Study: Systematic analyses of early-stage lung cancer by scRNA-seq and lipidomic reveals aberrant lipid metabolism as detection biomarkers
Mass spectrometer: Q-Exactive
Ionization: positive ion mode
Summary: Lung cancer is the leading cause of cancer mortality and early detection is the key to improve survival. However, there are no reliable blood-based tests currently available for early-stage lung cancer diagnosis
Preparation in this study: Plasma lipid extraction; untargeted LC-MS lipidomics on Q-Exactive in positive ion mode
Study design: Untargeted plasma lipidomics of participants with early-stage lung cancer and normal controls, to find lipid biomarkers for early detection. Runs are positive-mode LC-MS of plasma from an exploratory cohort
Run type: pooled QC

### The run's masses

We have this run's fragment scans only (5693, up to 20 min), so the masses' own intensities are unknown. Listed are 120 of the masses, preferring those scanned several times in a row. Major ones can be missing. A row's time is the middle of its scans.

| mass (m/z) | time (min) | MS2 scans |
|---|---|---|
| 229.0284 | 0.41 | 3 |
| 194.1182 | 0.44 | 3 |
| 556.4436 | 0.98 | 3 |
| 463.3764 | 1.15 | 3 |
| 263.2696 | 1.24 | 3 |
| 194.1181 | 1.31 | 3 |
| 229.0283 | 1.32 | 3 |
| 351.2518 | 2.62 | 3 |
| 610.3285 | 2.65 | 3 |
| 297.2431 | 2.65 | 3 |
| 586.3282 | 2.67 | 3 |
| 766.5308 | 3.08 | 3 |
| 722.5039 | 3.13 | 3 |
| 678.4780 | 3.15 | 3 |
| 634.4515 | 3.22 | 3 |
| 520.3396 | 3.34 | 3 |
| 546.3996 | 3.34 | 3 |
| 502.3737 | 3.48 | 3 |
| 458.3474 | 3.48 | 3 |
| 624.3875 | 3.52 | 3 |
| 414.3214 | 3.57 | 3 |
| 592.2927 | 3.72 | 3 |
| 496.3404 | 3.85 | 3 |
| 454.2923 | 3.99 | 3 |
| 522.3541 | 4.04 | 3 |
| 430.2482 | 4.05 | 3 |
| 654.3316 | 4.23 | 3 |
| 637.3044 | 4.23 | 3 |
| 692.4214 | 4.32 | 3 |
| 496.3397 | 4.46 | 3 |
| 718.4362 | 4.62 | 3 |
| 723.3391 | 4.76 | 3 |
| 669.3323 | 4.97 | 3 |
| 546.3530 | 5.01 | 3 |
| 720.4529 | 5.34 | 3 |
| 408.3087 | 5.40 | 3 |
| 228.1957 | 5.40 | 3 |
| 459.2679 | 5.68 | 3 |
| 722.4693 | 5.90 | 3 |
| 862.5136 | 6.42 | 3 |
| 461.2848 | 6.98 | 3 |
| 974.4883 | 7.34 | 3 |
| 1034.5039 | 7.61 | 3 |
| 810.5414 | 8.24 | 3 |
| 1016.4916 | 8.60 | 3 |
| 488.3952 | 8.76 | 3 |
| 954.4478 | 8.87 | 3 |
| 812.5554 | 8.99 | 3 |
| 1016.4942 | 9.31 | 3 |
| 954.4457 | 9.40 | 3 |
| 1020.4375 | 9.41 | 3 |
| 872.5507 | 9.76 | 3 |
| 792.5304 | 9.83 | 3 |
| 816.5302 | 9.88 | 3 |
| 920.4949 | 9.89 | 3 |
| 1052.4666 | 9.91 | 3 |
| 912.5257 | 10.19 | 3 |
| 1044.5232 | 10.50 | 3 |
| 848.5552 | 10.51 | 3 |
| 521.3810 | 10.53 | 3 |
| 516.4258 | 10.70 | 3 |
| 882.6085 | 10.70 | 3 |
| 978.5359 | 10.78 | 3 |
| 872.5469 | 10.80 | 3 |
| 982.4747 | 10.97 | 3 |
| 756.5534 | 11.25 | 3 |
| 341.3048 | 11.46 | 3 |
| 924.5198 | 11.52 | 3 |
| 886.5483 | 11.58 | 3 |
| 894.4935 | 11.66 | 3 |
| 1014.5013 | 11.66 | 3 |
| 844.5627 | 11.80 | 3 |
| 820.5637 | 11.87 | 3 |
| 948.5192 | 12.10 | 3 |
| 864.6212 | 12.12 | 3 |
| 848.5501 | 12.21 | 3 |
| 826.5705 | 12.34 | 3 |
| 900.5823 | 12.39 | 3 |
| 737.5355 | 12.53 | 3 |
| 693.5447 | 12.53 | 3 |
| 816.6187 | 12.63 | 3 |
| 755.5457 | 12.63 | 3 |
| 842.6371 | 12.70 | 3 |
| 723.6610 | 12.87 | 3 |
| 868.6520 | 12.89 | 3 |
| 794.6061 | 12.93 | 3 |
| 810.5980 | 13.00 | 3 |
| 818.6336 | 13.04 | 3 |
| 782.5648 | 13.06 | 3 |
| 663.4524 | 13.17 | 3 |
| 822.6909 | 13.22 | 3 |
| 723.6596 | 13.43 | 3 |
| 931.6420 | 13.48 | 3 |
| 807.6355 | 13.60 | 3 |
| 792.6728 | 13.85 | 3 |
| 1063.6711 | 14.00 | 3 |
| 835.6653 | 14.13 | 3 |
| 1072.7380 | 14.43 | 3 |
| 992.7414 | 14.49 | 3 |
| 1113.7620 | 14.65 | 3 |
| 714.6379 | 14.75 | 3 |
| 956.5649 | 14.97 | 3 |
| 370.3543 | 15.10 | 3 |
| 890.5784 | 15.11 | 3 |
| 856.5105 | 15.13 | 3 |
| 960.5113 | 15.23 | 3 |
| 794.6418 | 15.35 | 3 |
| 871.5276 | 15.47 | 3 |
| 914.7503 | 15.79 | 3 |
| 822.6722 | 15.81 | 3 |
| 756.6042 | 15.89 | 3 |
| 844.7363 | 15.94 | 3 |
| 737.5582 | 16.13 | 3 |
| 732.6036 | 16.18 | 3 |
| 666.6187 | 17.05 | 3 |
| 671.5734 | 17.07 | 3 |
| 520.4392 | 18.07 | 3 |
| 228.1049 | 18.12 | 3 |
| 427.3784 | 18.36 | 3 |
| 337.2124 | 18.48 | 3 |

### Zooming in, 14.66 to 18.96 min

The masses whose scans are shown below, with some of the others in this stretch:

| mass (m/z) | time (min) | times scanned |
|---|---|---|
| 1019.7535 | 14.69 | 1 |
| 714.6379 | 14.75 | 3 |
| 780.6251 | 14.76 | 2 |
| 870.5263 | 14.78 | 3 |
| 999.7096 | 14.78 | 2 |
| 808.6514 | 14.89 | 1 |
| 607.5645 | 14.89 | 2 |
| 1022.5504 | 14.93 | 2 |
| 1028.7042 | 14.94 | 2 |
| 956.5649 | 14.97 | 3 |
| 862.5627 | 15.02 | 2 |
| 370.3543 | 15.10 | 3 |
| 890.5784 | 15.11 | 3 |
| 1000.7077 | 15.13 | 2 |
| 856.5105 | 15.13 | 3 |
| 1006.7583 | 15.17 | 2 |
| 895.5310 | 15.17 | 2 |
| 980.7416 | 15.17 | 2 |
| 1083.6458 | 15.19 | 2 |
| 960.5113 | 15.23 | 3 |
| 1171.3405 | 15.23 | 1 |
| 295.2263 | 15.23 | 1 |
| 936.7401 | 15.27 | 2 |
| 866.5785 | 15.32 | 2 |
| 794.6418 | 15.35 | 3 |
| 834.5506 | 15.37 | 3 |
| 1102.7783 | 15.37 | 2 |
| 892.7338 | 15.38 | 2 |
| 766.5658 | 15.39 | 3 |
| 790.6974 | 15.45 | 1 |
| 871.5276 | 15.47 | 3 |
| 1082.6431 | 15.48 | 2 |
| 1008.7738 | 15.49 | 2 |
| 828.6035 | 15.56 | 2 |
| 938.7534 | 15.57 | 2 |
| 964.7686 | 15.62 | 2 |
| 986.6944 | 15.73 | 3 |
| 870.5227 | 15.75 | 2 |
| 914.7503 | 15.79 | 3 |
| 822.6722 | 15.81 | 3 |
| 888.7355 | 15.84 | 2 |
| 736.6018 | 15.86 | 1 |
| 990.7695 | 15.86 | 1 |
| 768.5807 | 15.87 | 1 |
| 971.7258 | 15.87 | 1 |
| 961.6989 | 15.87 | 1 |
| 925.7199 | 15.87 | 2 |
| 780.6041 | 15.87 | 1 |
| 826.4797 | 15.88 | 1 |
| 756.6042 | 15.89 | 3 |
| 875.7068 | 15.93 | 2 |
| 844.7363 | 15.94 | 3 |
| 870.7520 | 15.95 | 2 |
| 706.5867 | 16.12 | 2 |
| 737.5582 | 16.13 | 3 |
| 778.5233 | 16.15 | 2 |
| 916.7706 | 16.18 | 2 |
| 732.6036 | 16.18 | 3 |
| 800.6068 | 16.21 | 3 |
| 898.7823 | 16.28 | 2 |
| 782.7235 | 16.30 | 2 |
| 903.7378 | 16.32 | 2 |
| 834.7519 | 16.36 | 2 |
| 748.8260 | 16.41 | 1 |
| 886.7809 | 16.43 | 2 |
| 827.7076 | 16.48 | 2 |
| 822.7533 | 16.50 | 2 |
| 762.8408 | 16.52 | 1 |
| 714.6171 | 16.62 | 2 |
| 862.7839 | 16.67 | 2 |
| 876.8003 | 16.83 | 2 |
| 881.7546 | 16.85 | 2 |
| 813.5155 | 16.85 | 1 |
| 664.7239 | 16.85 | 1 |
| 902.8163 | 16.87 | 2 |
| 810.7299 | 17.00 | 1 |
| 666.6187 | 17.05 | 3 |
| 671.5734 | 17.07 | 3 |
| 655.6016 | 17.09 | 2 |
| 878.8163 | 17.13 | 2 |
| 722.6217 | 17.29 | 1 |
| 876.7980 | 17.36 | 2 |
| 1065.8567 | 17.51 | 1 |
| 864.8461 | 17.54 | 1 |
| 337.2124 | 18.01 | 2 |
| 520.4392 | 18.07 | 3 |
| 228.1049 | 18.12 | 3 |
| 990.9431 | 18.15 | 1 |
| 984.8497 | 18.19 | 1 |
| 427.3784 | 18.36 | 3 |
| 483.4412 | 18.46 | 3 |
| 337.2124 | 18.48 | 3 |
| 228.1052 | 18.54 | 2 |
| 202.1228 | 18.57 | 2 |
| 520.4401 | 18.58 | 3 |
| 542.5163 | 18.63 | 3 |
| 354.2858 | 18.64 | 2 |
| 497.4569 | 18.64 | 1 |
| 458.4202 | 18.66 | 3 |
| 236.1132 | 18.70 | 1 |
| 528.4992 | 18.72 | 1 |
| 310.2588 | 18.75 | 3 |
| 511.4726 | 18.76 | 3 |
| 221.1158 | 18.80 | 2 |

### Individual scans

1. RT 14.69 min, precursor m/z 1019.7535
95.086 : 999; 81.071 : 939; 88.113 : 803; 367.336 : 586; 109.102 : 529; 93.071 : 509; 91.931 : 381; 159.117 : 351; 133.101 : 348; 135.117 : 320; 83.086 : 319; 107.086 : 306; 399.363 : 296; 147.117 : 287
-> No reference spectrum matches. No formula scored well. By mass alone: 147.117 C11H15+, 135.117 C10H15+, 133.101 C10H13+, 109.102 C8H13+, 107.086 C8H11+, 95.086 C7H11+, 93.071 C7H9+, 88.113 C5H14N+, 83.086 C6H11+, 81.071 C6H9+.

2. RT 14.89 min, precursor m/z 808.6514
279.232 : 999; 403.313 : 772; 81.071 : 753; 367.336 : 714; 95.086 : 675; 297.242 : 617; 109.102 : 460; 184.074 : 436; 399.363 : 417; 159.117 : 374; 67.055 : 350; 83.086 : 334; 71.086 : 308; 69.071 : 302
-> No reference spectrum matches. No formula scored well. By mass alone: 159.117 C12H15+, 109.102 C8H13+, 95.086 C7H11+, 83.086 C6H11+, 81.071 C6H9+, 71.086 C5H11+, 69.071 C5H9+, 67.055 C5H7+.

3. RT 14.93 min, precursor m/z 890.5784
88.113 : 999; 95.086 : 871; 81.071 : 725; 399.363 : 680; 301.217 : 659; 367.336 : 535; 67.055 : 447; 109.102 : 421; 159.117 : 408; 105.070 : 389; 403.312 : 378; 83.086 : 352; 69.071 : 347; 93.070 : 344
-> Ion formula probably C46H85NO13P+. The call may need more than this one scan.
Peak formulas, by exact mass:
  m/z 67.055 C5H7+
  m/z 69.071 C5H9+
  m/z 81.071 C6H9+
  m/z 83.086 C6H11+
  m/z 93.070 C7H9+
  m/z 95.086 C7H11+
  m/z 105.070 C8H9+
  m/z 109.102 C8H13+
  m/z 159.117 C12H15+
  m/z 301.217 C20H29O2+
  m/z 367.336 C27H43+
  m/z 399.363 C28H47O+

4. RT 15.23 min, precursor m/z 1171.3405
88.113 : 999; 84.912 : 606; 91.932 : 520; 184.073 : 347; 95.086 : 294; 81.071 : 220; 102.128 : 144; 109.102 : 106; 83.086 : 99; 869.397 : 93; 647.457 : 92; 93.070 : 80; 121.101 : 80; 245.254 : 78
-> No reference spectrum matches. No formula scored well. By mass alone: 109.102 C8H13+, 102.128 C6H16N+, 95.086 C7H11+, 93.070 C7H9+, 88.113 C5H14N+, 83.086 C6H11+, 81.071 C6H9+.

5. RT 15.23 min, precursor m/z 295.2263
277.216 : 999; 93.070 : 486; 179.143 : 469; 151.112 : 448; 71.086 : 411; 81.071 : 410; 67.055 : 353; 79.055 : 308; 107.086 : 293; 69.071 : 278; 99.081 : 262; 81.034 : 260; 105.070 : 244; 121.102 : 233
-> Ion formula C18H31O3+; adduct and structure open.
Peak formulas, by exact mass:
  m/z 67.055 C5H7+
  m/z 69.071 C5H9+
  m/z 71.086 C5H11+
  m/z 79.055 C6H7+
  m/z 81.034 C5H5O+
  m/z 81.071 C6H9+
  m/z 93.070 C7H9+
  m/z 99.081 C6H11O+
  m/z 105.070 C8H9+
  m/z 107.086 C8H11+
  m/z 121.102 C9H13+
  m/z 151.112 C10H15O+
  m/z 179.143 C12H19O+
  m/z 277.216 C18H29O2+

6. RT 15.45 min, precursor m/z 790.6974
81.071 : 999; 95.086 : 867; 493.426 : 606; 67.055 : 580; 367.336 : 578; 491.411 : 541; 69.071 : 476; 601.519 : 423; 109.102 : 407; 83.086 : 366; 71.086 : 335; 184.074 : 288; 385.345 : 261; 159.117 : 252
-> Ion C49H92NO6+, likely [M+NH4]+ of C49H88O6; structure open. Class: Glycerolipids.
Peak formulas, by exact mass:
  m/z 67.055 C5H7+
  m/z 69.071 C5H9+
  m/z 71.086 C5H11+
  m/z 81.071 C6H9+
  m/z 83.086 C6H11+
  m/z 95.086 C7H11+
  m/z 109.102 C8H13+
  m/z 159.117 C12H15+
  m/z 367.336 C27H43+
  m/z 491.411 C31H55O4+
  m/z 493.426 C31H57O4+
  m/z 601.519 C39H69O4+

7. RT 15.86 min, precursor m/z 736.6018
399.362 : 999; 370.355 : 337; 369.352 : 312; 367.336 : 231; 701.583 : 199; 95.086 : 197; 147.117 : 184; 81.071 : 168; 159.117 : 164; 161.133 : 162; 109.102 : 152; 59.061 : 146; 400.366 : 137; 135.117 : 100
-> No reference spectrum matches. No formula scored well. By mass alone: 161.133 C12H17+, 159.117 C12H15+, 147.117 C11H15+, 135.117 C10H15+, 109.102 C8H13+, 95.086 C7H11+, 81.071 C6H9+, 59.061 C2H7N2+.

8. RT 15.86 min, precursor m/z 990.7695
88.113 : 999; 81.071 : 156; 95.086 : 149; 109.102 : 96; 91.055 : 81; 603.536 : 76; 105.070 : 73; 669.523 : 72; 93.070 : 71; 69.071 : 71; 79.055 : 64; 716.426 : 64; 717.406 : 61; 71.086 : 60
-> Ion formula probably C60H105NNaO8+. Another ion of the same compound would help confirm this.
Peak formulas, by exact mass:
  m/z 69.071 C5H9+
  m/z 71.086 C5H11+
  m/z 79.055 C6H7+
  m/z 81.071 C6H9+
  m/z 88.113 C5H14N+
  m/z 91.055 C7H7+
  m/z 93.070 C7H9+
  m/z 95.086 C7H11+
  m/z 105.070 C8H9+
  m/z 109.102 C8H13+
  m/z 669.523 C44H70NaO3+

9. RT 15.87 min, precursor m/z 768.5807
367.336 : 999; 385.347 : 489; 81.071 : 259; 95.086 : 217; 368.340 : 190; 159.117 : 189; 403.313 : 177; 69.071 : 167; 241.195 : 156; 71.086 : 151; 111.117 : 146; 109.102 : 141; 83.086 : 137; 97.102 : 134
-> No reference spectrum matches. No formula scored well. By mass alone: 159.117 C12H15+, 111.117 C8H15+, 109.102 C8H13+, 97.102 C7H13+, 95.086 C7H11+, 83.086 C6H11+, 81.071 C6H9+, 71.086 C5H11+, 69.071 C5H9+.

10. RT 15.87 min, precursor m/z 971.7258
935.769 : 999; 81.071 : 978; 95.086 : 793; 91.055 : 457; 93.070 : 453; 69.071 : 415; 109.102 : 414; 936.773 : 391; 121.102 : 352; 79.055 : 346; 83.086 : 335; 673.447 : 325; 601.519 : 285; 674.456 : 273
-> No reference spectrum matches. No formula scored well. By mass alone: 121.102 C9H13+, 109.102 C8H13+, 95.086 C7H11+, 93.070 C7H9+, 91.055 C7H7+, 83.086 C6H11+, 81.071 C6H9+, 79.055 C6H7+, 69.071 C5H9+.

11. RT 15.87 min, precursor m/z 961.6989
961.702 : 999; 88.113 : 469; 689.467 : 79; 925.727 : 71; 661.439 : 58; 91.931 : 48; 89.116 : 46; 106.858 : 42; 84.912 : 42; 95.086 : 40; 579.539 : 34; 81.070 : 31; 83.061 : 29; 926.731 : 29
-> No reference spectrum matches. No formula scored well. Mass differences fit HCl to 925.727. By mass alone: 95.086 C7H11+, 88.113 C5H14N+, 83.061 C4H7N2+, 81.070 C6H9+.

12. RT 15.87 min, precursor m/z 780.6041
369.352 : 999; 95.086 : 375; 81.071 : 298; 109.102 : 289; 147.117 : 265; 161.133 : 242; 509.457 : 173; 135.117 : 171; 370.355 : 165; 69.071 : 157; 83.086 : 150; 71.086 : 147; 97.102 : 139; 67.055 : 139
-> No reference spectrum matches. No formula scored well. By mass alone: 161.133 C12H17+, 147.117 C11H15+, 135.117 C10H15+, 109.102 C8H13+, 97.102 C7H13+, 95.086 C7H11+, 83.086 C6H11+, 81.071 C6H9+, 71.086 C5H11+, 69.071 C5H9+, 67.055 C5H7+.

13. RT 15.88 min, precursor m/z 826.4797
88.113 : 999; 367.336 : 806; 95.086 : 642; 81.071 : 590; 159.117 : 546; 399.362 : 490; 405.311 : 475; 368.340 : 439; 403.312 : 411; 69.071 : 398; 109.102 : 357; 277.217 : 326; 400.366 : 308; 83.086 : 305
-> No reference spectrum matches. No formula scored well. By mass alone: 159.117 C12H15+, 109.102 C8H13+, 95.086 C7H11+, 88.113 C5H14N+, 83.086 C6H11+, 81.071 C6H9+, 69.071 C5H9+.

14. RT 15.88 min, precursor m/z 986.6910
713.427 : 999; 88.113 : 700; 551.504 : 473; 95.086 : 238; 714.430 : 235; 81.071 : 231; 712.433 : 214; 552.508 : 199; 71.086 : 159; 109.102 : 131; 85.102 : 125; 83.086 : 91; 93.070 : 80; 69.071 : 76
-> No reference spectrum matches. No formula scored well. By mass alone: 109.102 C8H13+, 95.086 C7H11+, 93.070 C7H9+, 88.113 C5H14N+, 85.102 C6H13+, 83.086 C6H11+, 81.071 C6H9+, 71.086 C5H11+, 69.071 C5H9+.

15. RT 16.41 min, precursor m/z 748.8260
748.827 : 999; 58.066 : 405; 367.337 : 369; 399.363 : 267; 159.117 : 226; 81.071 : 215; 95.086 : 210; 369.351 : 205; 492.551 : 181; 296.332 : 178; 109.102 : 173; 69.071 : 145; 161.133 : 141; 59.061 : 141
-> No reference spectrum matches. Ranked ion formulas (unconfirmed): C51H106NO+ 0.87. If C51H106NO+: peaks explained: 492.551 C34H70N+, 296.332 C20H42N+, 109.102 C8H13+, 95.086 C7H11+, 81.071 C6H9+, 69.071 C5H9+, 58.066 C3H8N+.

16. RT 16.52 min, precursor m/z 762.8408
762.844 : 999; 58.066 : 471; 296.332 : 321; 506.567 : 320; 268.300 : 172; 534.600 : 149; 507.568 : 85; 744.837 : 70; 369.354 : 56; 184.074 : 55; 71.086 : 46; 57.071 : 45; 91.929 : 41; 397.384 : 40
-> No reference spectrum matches. No formula scored well. By mass alone: 71.086 C5H11+, 58.066 C3H8N+, 57.071 C4H9+.

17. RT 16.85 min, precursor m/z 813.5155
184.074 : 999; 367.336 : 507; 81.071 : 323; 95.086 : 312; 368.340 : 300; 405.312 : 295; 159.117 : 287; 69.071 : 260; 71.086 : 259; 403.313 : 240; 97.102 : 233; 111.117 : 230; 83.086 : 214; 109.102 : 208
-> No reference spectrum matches. No formula scored well. By mass alone: 159.117 C12H15+, 111.117 C8H15+, 109.102 C8H13+, 97.102 C7H13+, 95.086 C7H11+, 83.086 C6H11+, 81.071 C6H9+, 71.086 C5H11+, 69.071 C5H9+.

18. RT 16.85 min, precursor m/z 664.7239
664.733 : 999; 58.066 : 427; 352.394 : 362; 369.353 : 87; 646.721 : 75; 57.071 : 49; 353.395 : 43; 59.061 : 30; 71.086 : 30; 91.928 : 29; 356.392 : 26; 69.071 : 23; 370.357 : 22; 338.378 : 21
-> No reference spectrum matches. No formula scored well. By mass alone: 71.086 C5H11+, 69.071 C5H9+, 59.061 C2H7N2+, 58.066 C3H8N+, 57.071 C4H9+.

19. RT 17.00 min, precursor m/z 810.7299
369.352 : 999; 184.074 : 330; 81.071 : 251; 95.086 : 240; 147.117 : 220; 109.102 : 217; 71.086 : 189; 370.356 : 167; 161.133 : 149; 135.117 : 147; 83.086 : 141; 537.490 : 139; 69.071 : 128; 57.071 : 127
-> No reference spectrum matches. No formula scored well. By mass alone: 161.133 C12H17+, 147.117 C11H15+, 135.117 C10H15+, 109.102 C8H13+, 95.086 C7H11+, 83.086 C6H11+, 81.071 C6H9+, 71.086 C5H11+, 69.071 C5H9+, 57.071 C4H9+.

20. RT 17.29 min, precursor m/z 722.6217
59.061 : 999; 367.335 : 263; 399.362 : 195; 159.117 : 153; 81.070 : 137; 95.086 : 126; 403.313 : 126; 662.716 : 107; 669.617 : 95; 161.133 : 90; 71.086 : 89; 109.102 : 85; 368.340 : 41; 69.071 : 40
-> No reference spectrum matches. No formula scored well. By mass alone: 161.133 C12H17+, 159.117 C12H15+, 109.102 C8H13+, 95.086 C7H11+, 81.070 C6H9+, 71.086 C5H11+, 59.061 C2H7N2+.

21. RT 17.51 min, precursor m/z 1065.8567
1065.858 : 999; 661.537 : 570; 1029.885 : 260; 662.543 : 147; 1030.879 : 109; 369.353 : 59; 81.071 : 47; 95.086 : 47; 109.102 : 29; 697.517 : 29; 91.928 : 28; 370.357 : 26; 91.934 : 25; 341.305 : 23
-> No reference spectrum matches. No formula scored well. Mass differences fit HCl to 1029.885. By mass alone: 109.102 C8H13+, 95.086 C7H11+, 81.071 C6H9+.

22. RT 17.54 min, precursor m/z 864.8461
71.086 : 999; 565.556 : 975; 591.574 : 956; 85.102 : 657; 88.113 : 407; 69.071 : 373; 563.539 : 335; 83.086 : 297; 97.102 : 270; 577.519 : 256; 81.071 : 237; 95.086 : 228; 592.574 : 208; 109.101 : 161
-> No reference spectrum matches. No formula scored well. By mass alone: 109.101 C8H13+, 97.102 C7H13+, 95.086 C7H11+, 88.113 C5H14N+, 85.102 C6H13+, 83.086 C6H11+, 81.071 C6H9+, 71.086 C5H11+, 69.071 C5H9+.

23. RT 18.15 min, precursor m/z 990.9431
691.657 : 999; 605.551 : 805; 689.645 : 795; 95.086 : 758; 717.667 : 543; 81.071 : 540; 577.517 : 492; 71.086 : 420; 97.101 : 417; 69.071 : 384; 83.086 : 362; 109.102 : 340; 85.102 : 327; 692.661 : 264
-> Ion formula C63H124NO6+; adduct and structure open. Class: Glycerolipids.
Peak formulas, by exact mass:
  m/z 69.071 C5H9+
  m/z 71.086 C5H11+
  m/z 81.071 C6H9+
  m/z 83.086 C6H11+
  m/z 85.102 C6H13+
  m/z 95.086 C7H11+
  m/z 97.101 C7H13+
  m/z 109.102 C8H13+
  m/z 605.551 C39H73O4+
  m/z 689.645 C45H85O4+
  m/z 717.667 C46H87NO4+•

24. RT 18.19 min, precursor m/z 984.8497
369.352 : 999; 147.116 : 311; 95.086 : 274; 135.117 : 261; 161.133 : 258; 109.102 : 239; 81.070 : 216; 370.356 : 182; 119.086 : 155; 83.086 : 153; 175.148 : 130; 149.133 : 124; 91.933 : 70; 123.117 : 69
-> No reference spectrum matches. No formula scored well. By mass alone: 161.133 C12H17+, 149.133 C11H17+, 135.117 C10H15+, 123.117 C9H15+, 119.086 C9H11+, 109.102 C8H13+, 95.086 C7H11+, 83.086 C6H11+, 81.070 C6H9+.

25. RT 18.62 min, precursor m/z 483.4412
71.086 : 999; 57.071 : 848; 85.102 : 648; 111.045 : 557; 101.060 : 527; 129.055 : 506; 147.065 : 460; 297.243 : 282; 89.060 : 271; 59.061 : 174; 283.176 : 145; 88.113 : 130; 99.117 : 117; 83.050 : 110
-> Ion C30H59O4+, likely [M+H]+ of C30H58O4; structure open. Class: Fatty Acyls.
Structure candidates for C30H58O4 [M+H]+, most likely first:
  bis(10-methylundecyl) hexanedioate, CC(C)CCCCCCCCCOC(=O)CCCCC(=O)OCCCCCCCCCC(C)C: 0.24
  didodecyl hexanedioate, CCCCCCCCCCCCOC(=O)CCCCC(=O)OCCCCCCCCCCCC: 0.09
  bis(2-ethyldecyl) hexanedioate, CCCCCCCCC(CC)COC(=O)CCCCC(=O)OCC(CC)CCCCCCCC: 0.05
  bis(2-butyloctyl) hexanedioate, CCCCCCC(CCCC)COC(=O)CCCCC(=O)OCC(CCCC)CCCCCC: 0.04
  something else: 0.58
Peak formulas, by exact mass:
  m/z 57.071 C4H9+
  m/z 71.086 C5H11+
  m/z 83.050 C5H7O+
  m/z 85.102 C6H13+
  m/z 99.117 C7H15+
  m/z 101.060 C5H9O2+
  m/z 111.045 C6H7O2+
  m/z 129.055 C6H9O3+
  m/z 147.065 C6H11O4+
  m/z 297.243 C18H33O3+

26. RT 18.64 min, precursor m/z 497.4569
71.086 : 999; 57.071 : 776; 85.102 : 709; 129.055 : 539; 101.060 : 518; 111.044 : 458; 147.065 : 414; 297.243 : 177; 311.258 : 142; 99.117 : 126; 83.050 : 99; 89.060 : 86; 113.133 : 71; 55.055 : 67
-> Ion formula C31H61O4+; adduct and structure open.
Peak formulas, by exact mass:
  m/z 55.055 C4H7+
  m/z 57.071 C4H9+
  m/z 71.086 C5H11+
  m/z 83.050 C5H7O+
  m/z 85.102 C6H13+
  m/z 99.117 C7H15+
  m/z 101.060 C5H9O2+
  m/z 111.044 C6H7O2+
  m/z 113.133 C8H17+
  m/z 129.055 C6H9O3+
  m/z 147.065 C6H11O4+
  m/z 297.243 C18H33O3+
  m/z 311.258 C19H35O3+

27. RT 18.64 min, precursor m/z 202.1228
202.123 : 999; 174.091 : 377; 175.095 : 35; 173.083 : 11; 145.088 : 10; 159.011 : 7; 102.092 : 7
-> Ion formula C13H16NO+; adduct and structure open.
Peak formulas, by exact mass:
  m/z 174.091 C11H12NO+
  m/z 202.123 precursor

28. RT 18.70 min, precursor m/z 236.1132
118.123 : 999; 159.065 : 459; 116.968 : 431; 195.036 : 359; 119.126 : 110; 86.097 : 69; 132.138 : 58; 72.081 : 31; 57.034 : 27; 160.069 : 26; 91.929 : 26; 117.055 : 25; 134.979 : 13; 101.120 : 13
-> Ion formula C9H18NO6+; adduct and structure open.
Peak formulas, by exact mass:
  m/z 159.065 C7H11O4+

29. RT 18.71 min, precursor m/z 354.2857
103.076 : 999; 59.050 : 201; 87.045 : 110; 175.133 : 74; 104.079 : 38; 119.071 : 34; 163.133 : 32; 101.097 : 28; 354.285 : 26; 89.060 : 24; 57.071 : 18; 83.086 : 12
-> Ion C17H40NO6+, likely [M+NH4]+ of C17H36O6; structure open. Class: Organooxygen compounds.
Structure candidates for C17H36O6 [M+NH4]+, most likely first:
  CCCCOCCOCCOCOCCOCCOCCCC: 0.42
  something else: 0.58
Peak formulas, by exact mass:
  m/z 59.050 C3H7O+
  m/z 87.045 C4H7O2+
  m/z 103.076 C5H11O2+
  m/z 175.133 C9H19O3+
  m/z 354.285 precursor

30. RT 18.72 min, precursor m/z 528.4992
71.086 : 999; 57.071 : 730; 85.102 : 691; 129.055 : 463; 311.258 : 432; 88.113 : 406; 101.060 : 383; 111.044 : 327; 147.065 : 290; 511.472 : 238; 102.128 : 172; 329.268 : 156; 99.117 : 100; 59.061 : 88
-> Ion formula C32H66NO4+; adduct and structure open. Class: Fatty Acyls.
Peak formulas, by exact mass:
  m/z 57.071 C4H9+
  m/z 71.086 C5H11+
  m/z 85.102 C6H13+
  m/z 99.117 C7H15+
  m/z 101.060 C5H9O2+
  m/z 111.044 C6H7O2+
  m/z 129.055 C6H9O3+
  m/z 147.065 C6H11O4+
  m/z 329.268 C19H37O4+
  m/z 511.472 C32H63O4+

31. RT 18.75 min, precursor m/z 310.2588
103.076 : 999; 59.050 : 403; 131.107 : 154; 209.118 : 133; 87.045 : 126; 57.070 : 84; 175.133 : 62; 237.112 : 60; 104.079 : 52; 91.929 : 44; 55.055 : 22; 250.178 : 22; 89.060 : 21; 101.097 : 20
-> Ion C15H36NO5+, likely [M+NH4]+ of C15H32O5; structure open. Class: Organooxygen compounds.
Structure candidates for C15H32O5 [M+NH4]+, most likely first:
  CCCCOCCOCCOCOCCOCCCC (in silico): 0.19
  something else: 0.81
Peak formulas, by exact mass:
  m/z 57.070 C4H9+
  m/z 59.050 C3H7O+
  m/z 87.045 C4H7O2+
  m/z 103.076 C5H11O2+
  m/z 131.107 C7H15O2+

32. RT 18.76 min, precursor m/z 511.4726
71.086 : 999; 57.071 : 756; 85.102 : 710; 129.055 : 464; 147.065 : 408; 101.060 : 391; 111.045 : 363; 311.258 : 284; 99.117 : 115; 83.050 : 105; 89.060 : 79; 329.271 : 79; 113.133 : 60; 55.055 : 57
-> Ion formula C32H63O4+; adduct and structure open. Class: Fatty Acyls.
Peak formulas, by exact mass:
  m/z 55.055 C4H7+
  m/z 57.071 C4H9+
  m/z 71.086 C5H11+
  m/z 83.050 C5H7O+
  m/z 85.102 C6H13+
  m/z 99.117 C7H15+
  m/z 101.060 C5H9O2+
  m/z 111.045 C6H7O2+
  m/z 113.133 C8H17+
  m/z 129.055 C6H9O3+
  m/z 147.065 C6H11O4+
  m/z 311.258 C19H35O3+
  m/z 329.271 C19H37O4+

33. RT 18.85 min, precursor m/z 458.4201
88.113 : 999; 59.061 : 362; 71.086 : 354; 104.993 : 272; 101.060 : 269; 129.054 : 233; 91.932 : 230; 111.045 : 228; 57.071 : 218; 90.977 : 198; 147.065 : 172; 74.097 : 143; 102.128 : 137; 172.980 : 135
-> Ion formula C27H56NO4+; adduct and structure open. Another ion of the same compound would help confirm this.
Peak formulas, by exact mass:
  m/z 57.071 C4H9+
  m/z 71.086 C5H11+
  m/z 101.060 C5H9O2+
  m/z 111.045 C6H7O2+
  m/z 129.054 C6H9O3+
  m/z 147.065 C6H11O4+

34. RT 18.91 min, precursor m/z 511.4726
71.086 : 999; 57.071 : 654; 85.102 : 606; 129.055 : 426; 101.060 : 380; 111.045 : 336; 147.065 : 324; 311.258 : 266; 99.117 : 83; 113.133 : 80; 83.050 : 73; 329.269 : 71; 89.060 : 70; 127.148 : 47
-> Ion formula C32H63O4+; adduct and structure open. Class: Fatty Acyls.
Peak formulas, by exact mass:
  m/z 57.071 C4H9+
  m/z 71.086 C5H11+
  m/z 83.050 C5H7O+
  m/z 85.102 C6H13+
  m/z 99.117 C7H15+
  m/z 101.060 C5H9O2+
  m/z 111.045 C6H7O2+
  m/z 113.133 C8H17+
  m/z 127.148 C9H19+
  m/z 129.055 C6H9O3+
  m/z 147.065 C6H11O4+
  m/z 311.258 C19H35O3+
  m/z 329.269 C19H37O4+

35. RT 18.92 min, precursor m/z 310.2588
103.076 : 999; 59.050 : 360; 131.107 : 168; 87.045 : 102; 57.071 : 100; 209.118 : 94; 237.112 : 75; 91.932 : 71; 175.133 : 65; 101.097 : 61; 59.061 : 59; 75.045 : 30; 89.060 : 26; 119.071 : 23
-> Ion C15H36NO5+, likely [M+NH4]+ of C15H32O5; structure open. Class: Organooxygen compounds.
Structure candidates for C15H32O5 [M+NH4]+, most likely first:
  CCCCOCCOCCOCOCCOCCCC (in silico): 0.19
  something else: 0.81
Peak formulas, by exact mass:
  m/z 57.071 C4H9+
  m/z 59.050 C3H7O+
  m/z 87.045 C4H7O2+
  m/z 101.097 C6H13O+
  m/z 103.076 C5H11O2+
  m/z 131.107 C7H15O2+

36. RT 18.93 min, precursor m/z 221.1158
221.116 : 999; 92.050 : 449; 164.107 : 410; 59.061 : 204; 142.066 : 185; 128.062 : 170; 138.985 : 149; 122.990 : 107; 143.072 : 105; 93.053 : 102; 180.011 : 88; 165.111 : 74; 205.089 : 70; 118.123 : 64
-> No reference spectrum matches. No formula scored well. By mass alone: 118.123 C6H16NO+, 59.061 C2H7N2+.

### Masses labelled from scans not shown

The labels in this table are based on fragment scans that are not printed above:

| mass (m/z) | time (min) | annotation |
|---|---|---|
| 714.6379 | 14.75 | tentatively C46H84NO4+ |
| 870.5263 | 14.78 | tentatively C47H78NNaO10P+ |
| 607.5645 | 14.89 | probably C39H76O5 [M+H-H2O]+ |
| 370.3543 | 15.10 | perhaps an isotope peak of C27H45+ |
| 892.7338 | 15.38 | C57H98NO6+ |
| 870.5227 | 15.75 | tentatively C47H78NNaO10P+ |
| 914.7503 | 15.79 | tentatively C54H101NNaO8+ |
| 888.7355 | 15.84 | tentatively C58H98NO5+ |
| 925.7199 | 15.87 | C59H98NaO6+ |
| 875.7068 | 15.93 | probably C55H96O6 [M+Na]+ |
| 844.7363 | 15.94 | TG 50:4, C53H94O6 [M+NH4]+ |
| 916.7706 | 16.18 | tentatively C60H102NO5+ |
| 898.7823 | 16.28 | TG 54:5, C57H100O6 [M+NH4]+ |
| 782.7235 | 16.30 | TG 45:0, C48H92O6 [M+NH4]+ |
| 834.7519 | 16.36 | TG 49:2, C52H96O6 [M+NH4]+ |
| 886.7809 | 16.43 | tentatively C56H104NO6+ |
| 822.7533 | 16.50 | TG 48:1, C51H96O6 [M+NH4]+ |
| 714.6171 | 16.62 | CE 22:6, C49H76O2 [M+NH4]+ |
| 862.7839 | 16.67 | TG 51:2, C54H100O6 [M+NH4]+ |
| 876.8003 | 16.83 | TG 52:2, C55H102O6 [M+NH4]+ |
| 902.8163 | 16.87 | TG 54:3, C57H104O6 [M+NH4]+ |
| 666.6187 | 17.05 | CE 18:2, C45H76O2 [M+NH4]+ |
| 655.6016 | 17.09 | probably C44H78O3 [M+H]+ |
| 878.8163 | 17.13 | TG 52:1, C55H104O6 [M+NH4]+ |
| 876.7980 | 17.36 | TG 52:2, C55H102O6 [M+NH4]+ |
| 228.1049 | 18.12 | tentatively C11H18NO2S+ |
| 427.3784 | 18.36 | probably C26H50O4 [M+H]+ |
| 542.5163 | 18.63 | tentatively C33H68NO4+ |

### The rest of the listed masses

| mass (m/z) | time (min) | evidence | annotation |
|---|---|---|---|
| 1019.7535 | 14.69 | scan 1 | unknown |
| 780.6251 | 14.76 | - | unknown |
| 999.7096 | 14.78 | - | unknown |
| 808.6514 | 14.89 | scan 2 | unknown |
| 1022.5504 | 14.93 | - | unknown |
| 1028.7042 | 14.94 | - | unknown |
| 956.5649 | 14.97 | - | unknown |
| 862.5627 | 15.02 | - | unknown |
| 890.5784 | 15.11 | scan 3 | tentatively C46H85NO13P+ |
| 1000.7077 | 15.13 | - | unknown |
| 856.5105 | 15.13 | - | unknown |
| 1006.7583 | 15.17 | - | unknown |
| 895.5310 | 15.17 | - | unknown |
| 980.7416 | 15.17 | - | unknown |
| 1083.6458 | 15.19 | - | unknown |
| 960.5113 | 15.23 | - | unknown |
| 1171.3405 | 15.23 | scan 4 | unknown |
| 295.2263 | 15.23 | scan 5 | C18H31O3+ |
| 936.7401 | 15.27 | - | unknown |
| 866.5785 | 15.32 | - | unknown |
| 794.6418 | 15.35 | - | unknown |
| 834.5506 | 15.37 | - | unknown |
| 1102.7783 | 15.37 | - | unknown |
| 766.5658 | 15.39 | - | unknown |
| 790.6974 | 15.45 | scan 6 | probably C49H88O6 [M+NH4]+ |
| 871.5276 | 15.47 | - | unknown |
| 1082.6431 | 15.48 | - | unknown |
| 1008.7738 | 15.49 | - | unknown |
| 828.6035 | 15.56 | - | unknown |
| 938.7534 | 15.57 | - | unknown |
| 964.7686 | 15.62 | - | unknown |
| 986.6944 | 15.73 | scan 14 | unknown |
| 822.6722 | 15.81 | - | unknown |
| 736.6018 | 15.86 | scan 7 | unknown |
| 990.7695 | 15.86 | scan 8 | tentatively C60H105NNaO8+ |
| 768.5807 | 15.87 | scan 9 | unknown |
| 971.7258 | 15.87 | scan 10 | unknown |
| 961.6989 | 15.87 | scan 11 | unknown |
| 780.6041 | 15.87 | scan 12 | unknown |
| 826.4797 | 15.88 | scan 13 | unknown |
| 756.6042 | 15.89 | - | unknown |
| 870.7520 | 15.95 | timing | probably [M+NH4]+ of the molecule that gives 875.7068 (C55H96O6) |
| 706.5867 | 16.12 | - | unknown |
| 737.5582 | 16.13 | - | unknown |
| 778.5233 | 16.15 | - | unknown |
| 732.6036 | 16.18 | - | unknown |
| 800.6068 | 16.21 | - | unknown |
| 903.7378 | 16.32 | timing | probably [M+Na]+ of the molecule that gives 898.7823 (TG 54:5) |
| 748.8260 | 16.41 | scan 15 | unknown |
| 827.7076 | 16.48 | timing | probably [M+Na]+ of the molecule that gives 822.7533 (TG 48:1) |
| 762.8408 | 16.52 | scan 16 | unknown |
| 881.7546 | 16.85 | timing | probably [M+Na]+ of the molecule that gives 876.8003 (TG 52:2) |
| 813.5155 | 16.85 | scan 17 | unknown |
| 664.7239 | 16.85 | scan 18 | unknown |
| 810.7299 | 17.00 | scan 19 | unknown |
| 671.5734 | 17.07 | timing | probably [M+Na]+ of the molecule that gives 666.6187 (CE 18:2) |
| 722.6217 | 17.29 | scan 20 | unknown |
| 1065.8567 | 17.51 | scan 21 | unknown |
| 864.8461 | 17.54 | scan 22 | unknown |
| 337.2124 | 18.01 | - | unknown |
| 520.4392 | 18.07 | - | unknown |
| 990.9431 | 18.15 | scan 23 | C63H124NO6+ |
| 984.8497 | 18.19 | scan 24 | unknown |
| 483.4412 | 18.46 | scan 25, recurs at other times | probably C30H58O4 [M+H]+ (perhaps background, or a peak's tail) |
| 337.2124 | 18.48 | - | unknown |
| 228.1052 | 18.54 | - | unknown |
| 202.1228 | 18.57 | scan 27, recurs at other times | C13H16NO+ (perhaps background, or a peak's tail) |
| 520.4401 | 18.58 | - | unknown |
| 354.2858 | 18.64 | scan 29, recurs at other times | probably C17H36O6 [M+NH4]+ (perhaps background, or a peak's tail) |
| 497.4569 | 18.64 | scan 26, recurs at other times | C31H61O4+ (perhaps background, or a peak's tail) |
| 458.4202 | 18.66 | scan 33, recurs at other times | probably C27H56NO4+ (perhaps background, or a peak's tail) |
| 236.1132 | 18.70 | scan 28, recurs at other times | C9H18NO6+ (perhaps background, or a peak's tail) |
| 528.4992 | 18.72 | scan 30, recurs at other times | C32H66NO4+ (perhaps background, or a peak's tail) |
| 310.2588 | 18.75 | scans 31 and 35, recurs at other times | probably C15H32O5 [M+NH4]+ (perhaps background, or a peak's tail) |
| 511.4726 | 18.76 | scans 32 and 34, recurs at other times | C32H63O4+ (perhaps background, or a peak's tail) |
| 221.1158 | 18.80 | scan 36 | unknown |

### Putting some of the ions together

- At 15.93 min, 2 masses probably come from one molecule, C55H96O6: 875.7068 [M+Na]+ and 870.7520 [M+NH4]+.
- At 16.28 min, 2 masses probably come from one molecule, TG 54:5 (C57H100O6): 898.7823 [M+NH4]+ and 903.7378 [M+Na]+.
- At 16.50 min, 2 masses probably come from one molecule, TG 48:1 (C51H96O6): 822.7533 [M+NH4]+ and 827.7076 [M+Na]+.
- At 16.83 min, 2 masses probably come from one molecule, TG 52:2 (C55H102O6): 876.8003 [M+NH4]+ and 881.7546 [M+Na]+.
- At 17.05 min, 2 masses probably come from one molecule, CE 18:2 (C45H76O2): 666.6187 [M+NH4]+ and 671.5734 [M+Na]+.